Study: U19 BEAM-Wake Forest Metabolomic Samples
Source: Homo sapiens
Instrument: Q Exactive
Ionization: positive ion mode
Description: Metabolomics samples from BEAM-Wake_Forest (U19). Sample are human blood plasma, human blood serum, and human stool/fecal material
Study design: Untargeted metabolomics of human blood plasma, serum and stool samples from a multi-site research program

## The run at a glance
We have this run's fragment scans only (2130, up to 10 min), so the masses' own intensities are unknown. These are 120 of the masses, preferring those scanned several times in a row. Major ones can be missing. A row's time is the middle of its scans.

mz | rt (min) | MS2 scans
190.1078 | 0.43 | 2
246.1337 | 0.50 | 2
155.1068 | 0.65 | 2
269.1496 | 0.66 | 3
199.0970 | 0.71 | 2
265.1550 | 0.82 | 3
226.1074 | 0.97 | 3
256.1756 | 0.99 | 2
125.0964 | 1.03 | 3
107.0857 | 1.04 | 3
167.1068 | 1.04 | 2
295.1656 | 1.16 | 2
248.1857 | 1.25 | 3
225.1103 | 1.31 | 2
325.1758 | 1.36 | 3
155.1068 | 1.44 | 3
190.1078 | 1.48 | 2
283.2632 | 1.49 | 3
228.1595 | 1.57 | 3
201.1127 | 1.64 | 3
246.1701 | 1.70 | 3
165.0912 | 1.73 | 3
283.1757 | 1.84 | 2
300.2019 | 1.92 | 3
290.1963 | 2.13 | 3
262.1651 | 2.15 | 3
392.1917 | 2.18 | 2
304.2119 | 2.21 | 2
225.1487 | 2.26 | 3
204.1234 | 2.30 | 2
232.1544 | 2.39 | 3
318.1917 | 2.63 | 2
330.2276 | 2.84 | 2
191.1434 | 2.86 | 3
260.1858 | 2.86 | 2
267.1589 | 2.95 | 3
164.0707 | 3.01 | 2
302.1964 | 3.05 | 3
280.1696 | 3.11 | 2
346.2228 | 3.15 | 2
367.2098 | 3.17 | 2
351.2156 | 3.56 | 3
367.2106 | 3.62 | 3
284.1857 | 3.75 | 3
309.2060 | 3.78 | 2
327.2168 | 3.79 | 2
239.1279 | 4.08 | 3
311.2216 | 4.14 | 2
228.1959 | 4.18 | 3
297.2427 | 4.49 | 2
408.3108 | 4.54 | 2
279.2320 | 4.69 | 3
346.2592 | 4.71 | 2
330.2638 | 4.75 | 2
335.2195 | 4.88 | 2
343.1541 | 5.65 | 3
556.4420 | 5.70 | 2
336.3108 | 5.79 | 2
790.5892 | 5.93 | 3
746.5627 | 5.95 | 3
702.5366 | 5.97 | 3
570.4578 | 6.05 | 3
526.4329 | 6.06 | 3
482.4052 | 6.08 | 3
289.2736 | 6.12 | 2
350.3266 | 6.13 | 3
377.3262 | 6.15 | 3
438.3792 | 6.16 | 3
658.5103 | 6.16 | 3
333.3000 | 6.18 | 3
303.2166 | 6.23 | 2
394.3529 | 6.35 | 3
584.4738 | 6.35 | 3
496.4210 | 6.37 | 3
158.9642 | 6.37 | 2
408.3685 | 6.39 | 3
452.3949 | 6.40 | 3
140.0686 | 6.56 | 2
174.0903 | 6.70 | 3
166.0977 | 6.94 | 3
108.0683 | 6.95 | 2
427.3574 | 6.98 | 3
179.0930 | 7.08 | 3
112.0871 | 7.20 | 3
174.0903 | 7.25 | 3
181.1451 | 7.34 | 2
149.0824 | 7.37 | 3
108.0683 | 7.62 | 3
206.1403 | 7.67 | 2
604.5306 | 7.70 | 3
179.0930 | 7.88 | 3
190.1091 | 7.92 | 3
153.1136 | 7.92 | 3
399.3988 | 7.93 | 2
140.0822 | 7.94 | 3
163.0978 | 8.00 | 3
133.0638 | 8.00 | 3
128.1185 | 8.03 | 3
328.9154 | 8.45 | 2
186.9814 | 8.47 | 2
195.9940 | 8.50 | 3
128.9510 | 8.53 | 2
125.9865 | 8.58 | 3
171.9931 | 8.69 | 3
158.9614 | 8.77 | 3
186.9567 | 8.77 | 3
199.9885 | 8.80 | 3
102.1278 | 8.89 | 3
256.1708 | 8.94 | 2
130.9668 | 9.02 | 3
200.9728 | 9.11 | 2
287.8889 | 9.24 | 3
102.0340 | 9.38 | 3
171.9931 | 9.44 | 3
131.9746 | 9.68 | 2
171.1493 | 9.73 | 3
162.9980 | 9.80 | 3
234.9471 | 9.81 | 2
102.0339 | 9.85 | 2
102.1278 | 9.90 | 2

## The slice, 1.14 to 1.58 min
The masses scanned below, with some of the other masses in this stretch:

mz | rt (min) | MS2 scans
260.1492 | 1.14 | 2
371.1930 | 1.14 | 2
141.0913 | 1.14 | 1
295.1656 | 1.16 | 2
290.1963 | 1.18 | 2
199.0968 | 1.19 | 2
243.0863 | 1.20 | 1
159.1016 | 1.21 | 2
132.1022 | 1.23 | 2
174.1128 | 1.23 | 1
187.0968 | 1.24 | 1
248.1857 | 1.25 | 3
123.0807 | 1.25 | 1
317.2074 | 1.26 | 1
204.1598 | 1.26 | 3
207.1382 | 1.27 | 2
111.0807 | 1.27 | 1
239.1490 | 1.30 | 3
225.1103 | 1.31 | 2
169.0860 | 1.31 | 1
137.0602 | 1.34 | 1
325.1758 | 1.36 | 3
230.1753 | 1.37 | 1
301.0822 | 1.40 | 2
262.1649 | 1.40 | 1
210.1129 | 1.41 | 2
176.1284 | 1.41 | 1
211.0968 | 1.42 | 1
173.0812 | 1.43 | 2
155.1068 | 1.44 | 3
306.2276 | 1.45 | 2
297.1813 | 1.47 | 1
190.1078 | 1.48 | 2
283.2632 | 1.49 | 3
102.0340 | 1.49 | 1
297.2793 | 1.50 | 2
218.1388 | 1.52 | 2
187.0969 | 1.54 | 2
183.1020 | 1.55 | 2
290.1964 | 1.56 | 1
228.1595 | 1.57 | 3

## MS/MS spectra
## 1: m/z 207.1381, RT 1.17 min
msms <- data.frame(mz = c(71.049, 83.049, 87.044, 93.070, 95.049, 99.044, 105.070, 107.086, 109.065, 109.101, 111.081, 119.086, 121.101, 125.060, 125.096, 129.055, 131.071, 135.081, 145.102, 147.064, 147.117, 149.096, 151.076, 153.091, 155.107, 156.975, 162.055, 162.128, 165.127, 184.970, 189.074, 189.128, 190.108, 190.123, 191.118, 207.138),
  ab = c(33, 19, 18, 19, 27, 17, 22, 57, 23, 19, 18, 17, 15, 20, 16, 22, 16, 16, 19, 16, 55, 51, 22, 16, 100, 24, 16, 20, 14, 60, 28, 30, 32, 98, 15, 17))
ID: Likely formula C13H18O2 ([M+H]+, ion C13H19O2+). Confidence 0.92.
Assigned peaks: m/z 207.138 precursor; m/z 189.128 C13H17O+ loss of H2O; m/z 165.127 C11H17O+ loss of C2H2O; m/z 155.107 C9H15O2+ loss of C4H4; m/z 153.091 C9H13O2+ loss of C4H6; m/z 151.076 C9H11O2+ loss of C4H8; m/z 149.096 C10H13O+ loss of C3H6O; m/z 147.117 C11H15+ loss of C2H4O2; m/z 145.102 C11H13+ loss of C2H6O2; m/z 135.081 C9H11O+ loss of C4H8O; m/z 125.096 C8H13O+ loss of C5H6O; m/z 125.060 C7H9O2+ loss of C6H10; m/z 121.101 C9H13+ loss of C4H6O2; m/z 119.086 C9H11+ loss of C4H8O2; m/z 111.081 C7H11O+ loss of C6H8O; m/z 109.101 C8H13+ loss of C5H6O2; m/z 109.065 C7H9O+ loss of C6H10O; m/z 107.086 C8H11+; m/z 105.070 C8H9+; m/z 99.044 C5H7O2+; m/z 95.049 C6H7O+; m/z 93.070 C7H9+; m/z 87.044 C4H7O2+; m/z 83.049 C5H7O+; m/z 71.049 C4H7O+
Chance of each structure for C13H18O2 [M+H]+: CC1=CCC2(O1)C(C)=CC(=O)CC2(C)C, p=8%; 3,5,5-trimethyl-4-[(E)-3-oxobut-1-enyl]cyclohex-3-en-1-one, CC(=O)C=CC1=C(C)CC(=O)CC1(C)C, p=5%; 4-Oxo-b-ionone, CC(=O)C=CC1=C(C)C(=O)CCC1(C)C, p=3%; something else, p=84%

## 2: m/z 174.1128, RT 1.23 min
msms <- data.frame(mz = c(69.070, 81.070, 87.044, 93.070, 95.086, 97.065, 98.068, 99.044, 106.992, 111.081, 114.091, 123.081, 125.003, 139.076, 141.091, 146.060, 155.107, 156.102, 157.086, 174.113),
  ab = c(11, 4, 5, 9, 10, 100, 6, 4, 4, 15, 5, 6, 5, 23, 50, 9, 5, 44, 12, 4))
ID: Ion formula C8H16NO3+; adduct and structure open. Confidence 1.00.
Assigned peaks: m/z 174.113 precursor; m/z 157.086 C8H13O3+ loss of NH3; m/z 156.102 C8H14NO2+ loss of H2O; m/z 139.076 C8H11O2+ loss of H2O + NH3; m/z 111.081 C7H11O+ loss of CH5NO2; m/z 99.044 C5H7O2+ loss of C3H9NO; m/z 97.065 C6H9O+ loss of C2H7NO2; m/z 95.086 C7H11+ loss of CH5NO3; m/z 93.070 C7H9+; m/z 87.044 C4H7O2+ loss of C4H9NO; m/z 81.070 C6H9+ loss of C2H7NO3; m/z 69.070 C5H9+

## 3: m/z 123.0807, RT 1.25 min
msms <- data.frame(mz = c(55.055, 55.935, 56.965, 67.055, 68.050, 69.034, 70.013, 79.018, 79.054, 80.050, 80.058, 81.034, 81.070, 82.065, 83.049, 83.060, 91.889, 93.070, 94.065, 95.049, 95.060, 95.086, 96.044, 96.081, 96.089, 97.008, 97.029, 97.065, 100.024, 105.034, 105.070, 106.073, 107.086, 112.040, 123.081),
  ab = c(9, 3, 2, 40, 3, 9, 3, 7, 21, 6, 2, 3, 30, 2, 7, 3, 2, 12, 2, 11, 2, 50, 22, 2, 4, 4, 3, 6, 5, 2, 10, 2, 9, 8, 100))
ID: Ion formula C8H11O+; adduct and structure open. Confidence 1.00.
Assigned peaks: m/z 123.081 precursor; m/z 105.070 C8H9+ loss of H2O; m/z 97.065 C6H9O+ loss of C2H2; m/z 95.086 C7H11+ loss of CO; m/z 95.049 C6H7O+ loss of C2H4; m/z 93.070 C7H9+ loss of CH2O; m/z 83.049 C5H7O+ loss of C3H4; m/z 81.070 C6H9+ loss of C2H2O; m/z 81.034 C5H5O+ loss of C3H6; m/z 79.054 C6H7+ loss of C2H4O; m/z 79.018 C5H3O+ loss of C3H8; m/z 69.034 C4H5O+ loss of C4H6; m/z 67.055 C5H7+ loss of C3H4O; m/z 55.055 C4H7+ loss of C4H4O

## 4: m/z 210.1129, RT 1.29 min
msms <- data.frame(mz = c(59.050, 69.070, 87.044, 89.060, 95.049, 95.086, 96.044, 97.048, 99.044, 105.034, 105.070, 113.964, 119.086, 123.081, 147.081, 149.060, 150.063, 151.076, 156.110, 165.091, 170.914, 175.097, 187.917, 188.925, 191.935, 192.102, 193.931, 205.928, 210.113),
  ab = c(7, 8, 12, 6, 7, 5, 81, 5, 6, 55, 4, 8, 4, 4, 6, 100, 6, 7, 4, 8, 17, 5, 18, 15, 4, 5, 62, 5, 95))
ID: Ion formula C11H16NO3+; adduct and structure open. Confidence 0.96.
Assigned peaks: m/z 210.113 precursor; m/z 192.102 C11H14NO2+ loss of H2O; m/z 165.091 C10H13O2+ loss of CH3NO; m/z 151.076 C9H11O2+ loss of C2H5NO; m/z 149.060 C9H9O2+ loss of C2H7NO; m/z 147.081 C10H11O+ loss of CH5NO2; m/z 123.081 C8H11O+ loss of C3H5NO2; m/z 119.086 C9H11+ loss of C2H5NO3; m/z 105.070 C8H9+; m/z 105.034 C7H5O+; m/z 99.044 C5H7O2+; m/z 96.044 C5H6NO+; m/z 95.086 C7H11+; m/z 95.049 C6H7O+; m/z 87.044 C4H7O2+; m/z 69.070 C5H9+; m/z 59.050 C3H7O+
Chance of each structure for C11H15NO3 [M+H]+: N,N-bis(2-hydroxyethyl)benzamide, O=C(c1ccccc1)N(CCO)CCO, p=22%; something else, p=78%

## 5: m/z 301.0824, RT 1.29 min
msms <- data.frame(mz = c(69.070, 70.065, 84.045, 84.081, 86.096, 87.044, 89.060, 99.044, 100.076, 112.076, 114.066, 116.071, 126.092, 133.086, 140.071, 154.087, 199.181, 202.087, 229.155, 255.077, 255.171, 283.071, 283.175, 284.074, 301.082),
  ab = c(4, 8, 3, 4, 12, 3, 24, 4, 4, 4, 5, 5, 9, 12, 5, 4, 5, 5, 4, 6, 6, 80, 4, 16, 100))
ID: Likely formula C15H12N2O5 ([M+H]+, ion C15H13N2O5+). Confidence 0.92.
Assigned peaks: m/z 301.082 precursor; m/z 283.071 C15H11N2O4+ loss of H2O; m/z 255.077 C14H11N2O3+ loss of CH2O2; m/z 202.087 C12H12NO2+ loss of C3HNO3; m/z 99.044 C5H7O2+; m/z 87.044 C4H7O2+; m/z 84.045 C4H6NO+
Chance of each structure for C15H12N2O5 [M+H]+: CN(C)c1ccc2nc3c(C(=O)O)cc(=O)c(O)c-3oc2c1, p=43%; something else, p=57%

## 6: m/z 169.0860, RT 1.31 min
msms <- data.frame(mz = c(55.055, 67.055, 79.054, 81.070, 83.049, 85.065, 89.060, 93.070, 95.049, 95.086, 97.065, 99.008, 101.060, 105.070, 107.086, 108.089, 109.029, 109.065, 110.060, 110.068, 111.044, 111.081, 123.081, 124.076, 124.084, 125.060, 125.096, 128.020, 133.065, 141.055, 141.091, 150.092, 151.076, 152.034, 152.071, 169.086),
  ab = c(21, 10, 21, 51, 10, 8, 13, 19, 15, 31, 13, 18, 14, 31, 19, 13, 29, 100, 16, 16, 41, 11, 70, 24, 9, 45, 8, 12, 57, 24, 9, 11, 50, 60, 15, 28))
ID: Ion formula C9H13O3+; adduct and structure open. Confidence 1.00.
Assigned peaks: m/z 169.086 precursor; m/z 151.076 C9H11O2+ loss of H2O; m/z 141.091 C8H13O2+ loss of CO; m/z 141.055 C7H9O3+ loss of C2H4; m/z 133.065 C9H9O+ loss of 2 H2O; m/z 125.096 C8H13O+ loss of CO2; m/z 125.060 C7H9O2+ loss of C2H4O; m/z 123.081 C8H11O+ loss of CH2O2; m/z 111.081 C7H11O+ loss of C2H2O2; m/z 111.044 C6H7O2+ loss of C3H6O; m/z 109.065 C7H9O+ loss of C2H4O2; m/z 109.029 C6H5O2+ loss of C3H8O; m/z 107.086 C8H11+ loss of CH2O3; m/z 105.070 C8H9+ loss of CH2O2 + H2O; m/z 101.060 C5H9O2+ loss of C4H4O; m/z 99.008 C4H3O3+ loss of C5H10; m/z 97.065 C6H9O+ loss of C3H4O2; m/z 95.086 C7H11+ loss of C2H2O3; m/z 95.049 C6H7O+ loss of C3H6O2; m/z 93.070 C7H9+ loss of C2H4O3; m/z 89.060 C4H9O2+ loss of C5H4O; m/z 85.065 C5H9O+ loss of C4H4O2; m/z 83.049 C5H7O+ loss of C4H6O2; m/z 81.070 C6H9+ loss of C3H4O3; m/z 79.054 C6H7+ loss of C3H6O3; m/z 67.055 C5H7+; m/z 55.055 C4H7+

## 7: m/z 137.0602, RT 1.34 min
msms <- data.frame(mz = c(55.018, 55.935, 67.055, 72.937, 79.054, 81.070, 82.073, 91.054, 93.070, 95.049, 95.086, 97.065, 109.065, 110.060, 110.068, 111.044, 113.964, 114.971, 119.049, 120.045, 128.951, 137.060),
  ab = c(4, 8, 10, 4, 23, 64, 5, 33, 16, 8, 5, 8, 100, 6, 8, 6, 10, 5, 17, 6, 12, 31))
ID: Ion formula C8H9O2+; adduct and structure open. Confidence 1.00.
Assigned peaks: m/z 137.060 precursor; m/z 119.049 C8H7O+ loss of H2O; m/z 111.044 C6H7O2+ loss of C2H2; m/z 109.065 C7H9O+ loss of CO; m/z 95.049 C6H7O+ loss of C2H2O; m/z 93.070 C7H9+ loss of CO2; m/z 91.054 C7H7+ loss of CH2O2; m/z 81.070 C6H9+ loss of C2O2; m/z 79.054 C6H7+ loss of C2H2O2; m/z 67.055 C5H7+ loss of C3H2O2; m/z 55.018 C3H3O+ loss of C5H6O

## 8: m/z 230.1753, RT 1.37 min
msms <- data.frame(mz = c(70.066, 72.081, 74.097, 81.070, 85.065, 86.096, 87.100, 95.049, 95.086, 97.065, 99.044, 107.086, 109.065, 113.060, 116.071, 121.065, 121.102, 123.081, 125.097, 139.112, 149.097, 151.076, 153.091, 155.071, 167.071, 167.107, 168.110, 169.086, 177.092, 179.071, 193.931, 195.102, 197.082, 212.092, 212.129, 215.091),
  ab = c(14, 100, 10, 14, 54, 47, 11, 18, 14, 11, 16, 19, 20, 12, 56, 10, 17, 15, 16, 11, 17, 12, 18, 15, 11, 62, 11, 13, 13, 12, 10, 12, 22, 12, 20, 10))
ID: Ion formula C12H24NO3+; adduct and structure open. Confidence 1.00.
Assigned peaks: m/z 167.107 C10H15O2+; m/z 153.091 C9H13O2+; m/z 149.097 C10H13O+; m/z 139.112 C9H15O+ loss of C3H9NO2; m/z 125.097 C8H13O+; m/z 123.081 C8H11O+; m/z 121.102 C9H13+; m/z 121.065 C8H9O+; m/z 113.060 C6H9O2+; m/z 109.065 C7H9O+; m/z 107.086 C8H11+; m/z 99.044 C5H7O2+; m/z 97.065 C6H9O+; m/z 95.086 C7H11+; m/z 95.049 C6H7O+; m/z 85.065 C5H9O+; m/z 81.070 C6H9+

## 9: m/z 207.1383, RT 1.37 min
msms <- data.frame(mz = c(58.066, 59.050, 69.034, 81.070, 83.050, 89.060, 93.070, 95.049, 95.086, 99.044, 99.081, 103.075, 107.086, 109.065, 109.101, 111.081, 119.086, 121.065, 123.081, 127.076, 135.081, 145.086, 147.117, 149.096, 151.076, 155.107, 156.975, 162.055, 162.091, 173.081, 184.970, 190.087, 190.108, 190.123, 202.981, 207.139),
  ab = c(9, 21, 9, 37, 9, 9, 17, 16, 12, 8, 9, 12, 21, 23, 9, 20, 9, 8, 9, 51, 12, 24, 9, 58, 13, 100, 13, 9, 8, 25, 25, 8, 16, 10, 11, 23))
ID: Likely formula C13H18O2 ([M+H]+, ion C13H19O2+). Confidence 0.88.
Assigned peaks: m/z 207.139 precursor; m/z 155.107 C9H15O2+ loss of C4H4; m/z 151.076 C9H11O2+ loss of C4H8; m/z 149.096 C10H13O+ loss of C3H6O; m/z 147.117 C11H15+ loss of C2H4O2; m/z 135.081 C9H11O+ loss of C4H8O; m/z 127.076 C7H11O2+ loss of C6H8; m/z 123.081 C8H11O+ loss of C5H8O; m/z 121.065 C8H9O+ loss of C5H10O; m/z 119.086 C9H11+ loss of C4H8O2; m/z 111.081 C7H11O+ loss of C6H8O; m/z 109.101 C8H13+ loss of C5H6O2; m/z 109.065 C7H9O+ loss of C6H10O; m/z 107.086 C8H11+; m/z 103.075 C5H11O2+; m/z 99.081 C6H11O+; m/z 99.044 C5H7O2+; m/z 95.086 C7H11+; m/z 95.049 C6H7O+; m/z 93.070 C7H9+; m/z 83.050 C5H7O+; m/z 81.070 C6H9+; m/z 69.034 C4H5O+; m/z 59.050 C3H7O+

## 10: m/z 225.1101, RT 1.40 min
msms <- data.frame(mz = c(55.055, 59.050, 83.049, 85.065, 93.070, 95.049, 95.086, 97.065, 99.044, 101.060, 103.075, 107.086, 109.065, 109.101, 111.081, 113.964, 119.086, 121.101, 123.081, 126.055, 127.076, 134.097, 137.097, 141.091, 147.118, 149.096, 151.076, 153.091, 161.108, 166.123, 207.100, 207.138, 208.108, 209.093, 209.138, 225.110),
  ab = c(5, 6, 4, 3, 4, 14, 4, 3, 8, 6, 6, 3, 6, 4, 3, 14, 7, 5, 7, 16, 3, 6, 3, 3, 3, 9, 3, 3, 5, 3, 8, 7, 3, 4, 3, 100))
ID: Likely formula C10H18O4 ([M+Na]+, ion C10H18NaO4+). This scan alone may not settle the call. Confidence 0.77.
Assigned peaks: m/z 225.110 precursor; m/z 207.100 C10H16NaO3+ loss of H2O; m/z 153.091 C9H13O2+; m/z 151.076 C9H11O2+; m/z 149.096 C10H13O+; m/z 141.091 C8H13O2+ loss of C2H5NaO2; m/z 137.097 C9H13O+; m/z 127.076 C7H11O2+ loss of C3H7NaO2; m/z 123.081 C8H11O+; m/z 121.101 C9H13+; m/z 119.086 C9H11+; m/z 111.081 C7H11O+; m/z 109.101 C8H13+; m/z 109.065 C7H9O+; m/z 107.086 C8H11+; m/z 103.075 C5H11O2+; m/z 101.060 C5H9O2+; m/z 99.044 C5H7O2+; m/z 97.065 C6H9O+; m/z 95.086 C7H11+; m/z 95.049 C6H7O+; m/z 93.070 C7H9+; m/z 85.065 C5H9O+; m/z 83.049 C5H7O+; m/z 59.050 C3H7O+; m/z 55.055 C4H7+

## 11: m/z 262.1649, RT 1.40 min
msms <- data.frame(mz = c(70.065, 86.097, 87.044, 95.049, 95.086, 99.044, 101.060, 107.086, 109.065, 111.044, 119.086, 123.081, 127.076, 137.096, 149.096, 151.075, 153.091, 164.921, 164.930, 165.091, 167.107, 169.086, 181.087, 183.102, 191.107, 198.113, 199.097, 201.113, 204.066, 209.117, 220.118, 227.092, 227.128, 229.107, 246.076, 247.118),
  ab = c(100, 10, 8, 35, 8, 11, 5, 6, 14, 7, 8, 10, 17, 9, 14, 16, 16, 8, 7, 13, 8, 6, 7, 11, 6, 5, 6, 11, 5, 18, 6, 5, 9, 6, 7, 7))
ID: Ion formula C12H24NO5+; adduct and structure open. Confidence 0.93.
Assigned peaks: m/z 227.128 C12H19O4+ loss of H2O + NH3; m/z 220.118 C9H18NO5+ loss of C3H6; m/z 209.117 C12H17O3+ loss of 2 H2O + NH3; m/z 201.113 C10H17O4+ loss of C2H7NO; m/z 199.097 C10H15O4+; m/z 198.113 C10H16NO3+; m/z 191.107 C12H15O2+; m/z 183.102 C10H15O3+; m/z 181.087 C10H13O3+; m/z 169.086 C9H13O3+; m/z 167.107 C10H15O2+; m/z 165.091 C10H13O2+; m/z 153.091 C9H13O2+; m/z 151.075 C9H11O2+; m/z 149.096 C10H13O+; m/z 137.096 C9H13O+; m/z 127.076 C7H11O2+; m/z 123.081 C8H11O+; m/z 119.086 C9H11+; m/z 111.044 C6H7O2+; m/z 109.065 C7H9O+; m/z 107.086 C8H11+; m/z 101.060 C5H9O2+; m/z 99.044 C5H7O2+; m/z 95.086 C7H11+; m/z 95.049 C6H7O+; m/z 87.044 C4H7O2+

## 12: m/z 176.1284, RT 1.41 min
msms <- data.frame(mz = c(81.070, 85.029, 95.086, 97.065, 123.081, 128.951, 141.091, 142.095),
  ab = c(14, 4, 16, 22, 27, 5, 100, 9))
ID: Likely formula C8H14O3 ([M+NH4]+, ion C8H18NO3+). Confidence 0.95.
Assigned peaks: m/z 141.091 C8H13O2+ loss of H2O + NH3; m/z 123.081 C8H11O+ loss of 2 H2O + NH3; m/z 97.065 C6H9O+; m/z 95.086 C7H11+; m/z 85.029 C4H5O2+; m/z 81.070 C6H9+
Chance of each structure for C8H14O3 [M+NH4]+: 5-ethyl-5-[(1R)-1-hydroxyethyl]oxolan-2-one, CCC1(C(C)O)CCC(=O)O1, p=5%; 4-ethyl-5-oxohexanoic acid, CCC(CCC(=O)O)C(C)=O, p=5%; 6-(1-hydroxyethyl)-5-methyloxan-2-one, CC(O)C1OC(=O)CCC1C, p=4%; something else, p=86%

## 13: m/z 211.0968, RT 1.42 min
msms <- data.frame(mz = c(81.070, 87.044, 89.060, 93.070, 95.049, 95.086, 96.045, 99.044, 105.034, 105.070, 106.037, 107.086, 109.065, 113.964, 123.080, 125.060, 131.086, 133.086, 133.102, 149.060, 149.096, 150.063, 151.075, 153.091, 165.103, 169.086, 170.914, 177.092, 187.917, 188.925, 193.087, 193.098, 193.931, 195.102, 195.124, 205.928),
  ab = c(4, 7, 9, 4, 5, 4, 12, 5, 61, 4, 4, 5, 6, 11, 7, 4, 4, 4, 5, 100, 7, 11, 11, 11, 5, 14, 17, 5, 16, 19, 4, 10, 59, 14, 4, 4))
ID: Tentatively 2-(2-Hydroxyethoxy)ethyl benzoate, O=C(OCCOCCO)c1ccccc1 (C11H14O4, [M+H]+). Confidence 0.52. Likely class: Benzene and substituted derivatives.
Assigned peaks: m/z 193.087 C11H13O3+ loss of H2O; m/z 169.086 C9H13O3+ loss of C2H2O; m/z 153.091 C9H13O2+ loss of C2H2O2; m/z 151.075 C9H11O2+ loss of C2H4O2; m/z 149.096 C10H13O+ loss of CH2O3; m/z 149.060 C9H9O2+ loss of C2H6O2; m/z 133.102 C10H13+ loss of CH2O4; m/z 131.086 C10H11+ loss of CH4O4; m/z 125.060 C7H9O2+ loss of C4H6O2; m/z 123.080 C8H11O+ loss of C3H4O3; m/z 109.065 C7H9O+; m/z 107.086 C8H11+; m/z 105.070 C8H9+; m/z 105.034 C7H5O+; m/z 99.044 C5H7O2+; m/z 95.086 C7H11+; m/z 95.049 C6H7O+; m/z 93.070 C7H9+; m/z 89.060 C4H9O2+; m/z 87.044 C4H7O2+; m/z 81.070 C6H9+
Chance of each structure for C11H14O4 [M+H]+: 2-(2-Hydroxyethoxy)ethyl benzoate, O=C(OCCOCCO)c1ccccc1, p=52%; something else, p=48%

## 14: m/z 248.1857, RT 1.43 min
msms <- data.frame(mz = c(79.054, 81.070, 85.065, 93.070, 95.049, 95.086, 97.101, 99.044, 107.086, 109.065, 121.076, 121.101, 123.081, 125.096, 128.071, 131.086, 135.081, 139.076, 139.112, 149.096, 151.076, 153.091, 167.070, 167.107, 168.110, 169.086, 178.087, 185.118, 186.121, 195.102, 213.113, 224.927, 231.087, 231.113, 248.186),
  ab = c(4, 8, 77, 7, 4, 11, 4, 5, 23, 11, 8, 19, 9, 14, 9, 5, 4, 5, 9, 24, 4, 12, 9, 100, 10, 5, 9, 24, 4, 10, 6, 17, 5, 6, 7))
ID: Likely formula C12H22O4 ([M+NH4]+, ion C12H26NO4+). Confidence 0.94.
Assigned peaks: m/z 248.186 precursor; m/z 185.118 C10H17O3+; m/z 167.107 C10H15O2+; m/z 153.091 C9H13O2+; m/z 149.096 C10H13O+; m/z 139.112 C9H15O+; m/z 135.081 C9H11O+; m/z 131.086 C10H11+; m/z 125.096 C8H13O+; m/z 123.081 C8H11O+; m/z 121.101 C9H13+; m/z 109.065 C7H9O+; m/z 107.086 C8H11+; m/z 99.044 C5H7O2+; m/z 97.101 C7H13+; m/z 95.086 C7H11+; m/z 95.049 C6H7O+; m/z 93.070 C7H9+; m/z 85.065 C5H9O+; m/z 81.070 C6H9+; m/z 79.054 C6H7+

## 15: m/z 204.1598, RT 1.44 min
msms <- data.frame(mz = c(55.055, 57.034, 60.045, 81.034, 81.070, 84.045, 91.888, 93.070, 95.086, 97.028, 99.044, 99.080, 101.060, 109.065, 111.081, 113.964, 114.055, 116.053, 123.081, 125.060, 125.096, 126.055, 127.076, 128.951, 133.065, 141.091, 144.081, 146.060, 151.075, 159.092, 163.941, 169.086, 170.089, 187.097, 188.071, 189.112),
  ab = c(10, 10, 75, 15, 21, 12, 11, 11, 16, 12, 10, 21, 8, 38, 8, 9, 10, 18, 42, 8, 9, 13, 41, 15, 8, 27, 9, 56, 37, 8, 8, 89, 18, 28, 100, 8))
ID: Ion formula C10H22NO3+; adduct and structure open. This scan alone may not settle the call.

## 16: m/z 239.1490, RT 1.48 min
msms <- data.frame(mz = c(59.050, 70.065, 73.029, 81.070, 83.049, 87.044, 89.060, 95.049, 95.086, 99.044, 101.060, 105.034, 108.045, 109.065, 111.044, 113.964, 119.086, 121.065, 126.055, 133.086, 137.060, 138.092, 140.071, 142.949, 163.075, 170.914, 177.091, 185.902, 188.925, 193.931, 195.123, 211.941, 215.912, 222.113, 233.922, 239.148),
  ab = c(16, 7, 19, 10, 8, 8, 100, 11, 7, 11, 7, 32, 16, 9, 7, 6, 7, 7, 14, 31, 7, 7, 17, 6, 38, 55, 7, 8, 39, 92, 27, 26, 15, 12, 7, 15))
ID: Best ion formula, uncertain: C10H23O6+. Much of the strong signal is not assigned to this ion.

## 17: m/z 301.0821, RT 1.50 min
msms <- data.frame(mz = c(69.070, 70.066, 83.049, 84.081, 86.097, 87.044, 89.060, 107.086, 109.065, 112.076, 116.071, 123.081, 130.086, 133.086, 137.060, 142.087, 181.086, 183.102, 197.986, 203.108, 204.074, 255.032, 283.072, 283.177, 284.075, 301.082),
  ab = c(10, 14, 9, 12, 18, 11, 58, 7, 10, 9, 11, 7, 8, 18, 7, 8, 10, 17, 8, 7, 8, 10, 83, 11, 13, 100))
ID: Best ion formula, uncertain: C15H13N2O5+. This scan alone may not settle the call.

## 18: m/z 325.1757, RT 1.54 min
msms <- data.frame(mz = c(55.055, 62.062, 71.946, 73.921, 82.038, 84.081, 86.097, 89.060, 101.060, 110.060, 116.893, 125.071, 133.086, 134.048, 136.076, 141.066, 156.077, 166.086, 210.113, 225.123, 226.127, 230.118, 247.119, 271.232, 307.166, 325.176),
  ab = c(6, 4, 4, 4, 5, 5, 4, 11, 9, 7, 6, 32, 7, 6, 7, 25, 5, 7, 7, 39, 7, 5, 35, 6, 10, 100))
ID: Likely formula C16H24N2O5 ([M+H]+, ion C16H25N2O5+). This scan alone may not settle the call. Confidence 0.77.
Assigned peaks: m/z 325.176 precursor; m/z 307.166 C16H23N2O4+ loss of H2O; m/z 230.118 C14H16NO2+; m/z 225.123 C11H17N2O3+; m/z 210.113 C11H16NO3+; m/z 166.086 C9H12NO2+; m/z 141.066 C6H9N2O2+; m/z 136.076 C8H10NO+; m/z 134.048 C7H6N2O+•; m/z 133.086 C6H13O3+; m/z 125.071 C6H9N2O+; m/z 110.060 C6H8NO+; m/z 101.060 C5H9O2+; m/z 89.060 C4H9O2+; m/z 86.097 C5H12N+; m/z 84.081 C5H10N+; m/z 55.055 C4H7+

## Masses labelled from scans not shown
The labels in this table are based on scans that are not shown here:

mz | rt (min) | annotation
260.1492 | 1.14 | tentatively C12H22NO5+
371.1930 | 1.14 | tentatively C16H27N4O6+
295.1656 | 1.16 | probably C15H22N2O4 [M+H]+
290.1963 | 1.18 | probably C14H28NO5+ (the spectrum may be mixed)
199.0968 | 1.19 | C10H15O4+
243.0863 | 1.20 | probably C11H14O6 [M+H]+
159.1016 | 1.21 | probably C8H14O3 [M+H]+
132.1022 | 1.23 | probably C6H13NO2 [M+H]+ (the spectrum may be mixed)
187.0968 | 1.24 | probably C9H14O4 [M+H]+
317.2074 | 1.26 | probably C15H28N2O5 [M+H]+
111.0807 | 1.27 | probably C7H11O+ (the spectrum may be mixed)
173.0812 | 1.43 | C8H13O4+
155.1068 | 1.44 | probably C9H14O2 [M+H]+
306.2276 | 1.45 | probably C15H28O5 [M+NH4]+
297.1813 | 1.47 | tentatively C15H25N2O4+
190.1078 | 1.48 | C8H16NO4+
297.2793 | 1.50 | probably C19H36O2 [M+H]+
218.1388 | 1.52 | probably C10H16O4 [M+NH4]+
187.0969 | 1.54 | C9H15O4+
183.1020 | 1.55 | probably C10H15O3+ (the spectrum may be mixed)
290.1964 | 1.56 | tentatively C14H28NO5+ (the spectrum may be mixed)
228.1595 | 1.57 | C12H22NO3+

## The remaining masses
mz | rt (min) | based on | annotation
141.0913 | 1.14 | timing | probably [M+H-H2O]+ of the molecule that gives 159.1016 (C8H14O3)
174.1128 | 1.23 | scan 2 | C8H16NO3+
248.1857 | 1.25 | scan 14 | probably C12H22O4 [M+NH4]+
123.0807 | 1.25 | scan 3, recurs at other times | C8H11O+ (perhaps background, or a peak's tail)
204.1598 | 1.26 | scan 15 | probably C10H22NO3+
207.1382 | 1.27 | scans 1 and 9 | probably C13H18O2 [M+H]+
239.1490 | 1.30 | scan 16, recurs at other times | tentatively C10H23O6+ (the spectrum may be mixed) (perhaps background, or a peak's tail)
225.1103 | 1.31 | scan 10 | probably C10H18O4 [M+Na]+
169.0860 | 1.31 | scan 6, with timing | probably [M+H-H2O]+ of the molecule that gives 187.0968 (C9H14O4)
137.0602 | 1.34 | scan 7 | C8H9O2+
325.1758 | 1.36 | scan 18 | probably C16H24N2O5 [M+H]+
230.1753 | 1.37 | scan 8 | C12H24NO3+
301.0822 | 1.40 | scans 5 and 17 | probably C15H12N2O5 [M+H]+
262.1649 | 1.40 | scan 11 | C12H24NO5+
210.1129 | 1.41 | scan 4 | C11H16NO3+
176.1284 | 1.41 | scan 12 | probably C8H14O3 [M+NH4]+
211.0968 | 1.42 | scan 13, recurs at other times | tentatively 2-(2-Hydroxyethoxy)ethyl benzoate, C11H14O4 [M+H]+, usually a lab contaminant (perhaps background, or a peak's tail)
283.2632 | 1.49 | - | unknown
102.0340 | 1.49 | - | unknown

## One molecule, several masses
- At 1.21 min, 2 masses probably come from one molecule, C8H14O3: 159.1016 [M+H]+ and 141.0913 [M+H-H2O]+.
- At 1.24 min, 2 masses probably come from one molecule, C9H14O4: 187.0968 [M+H]+ and 169.0860 [M+H-H2O]+.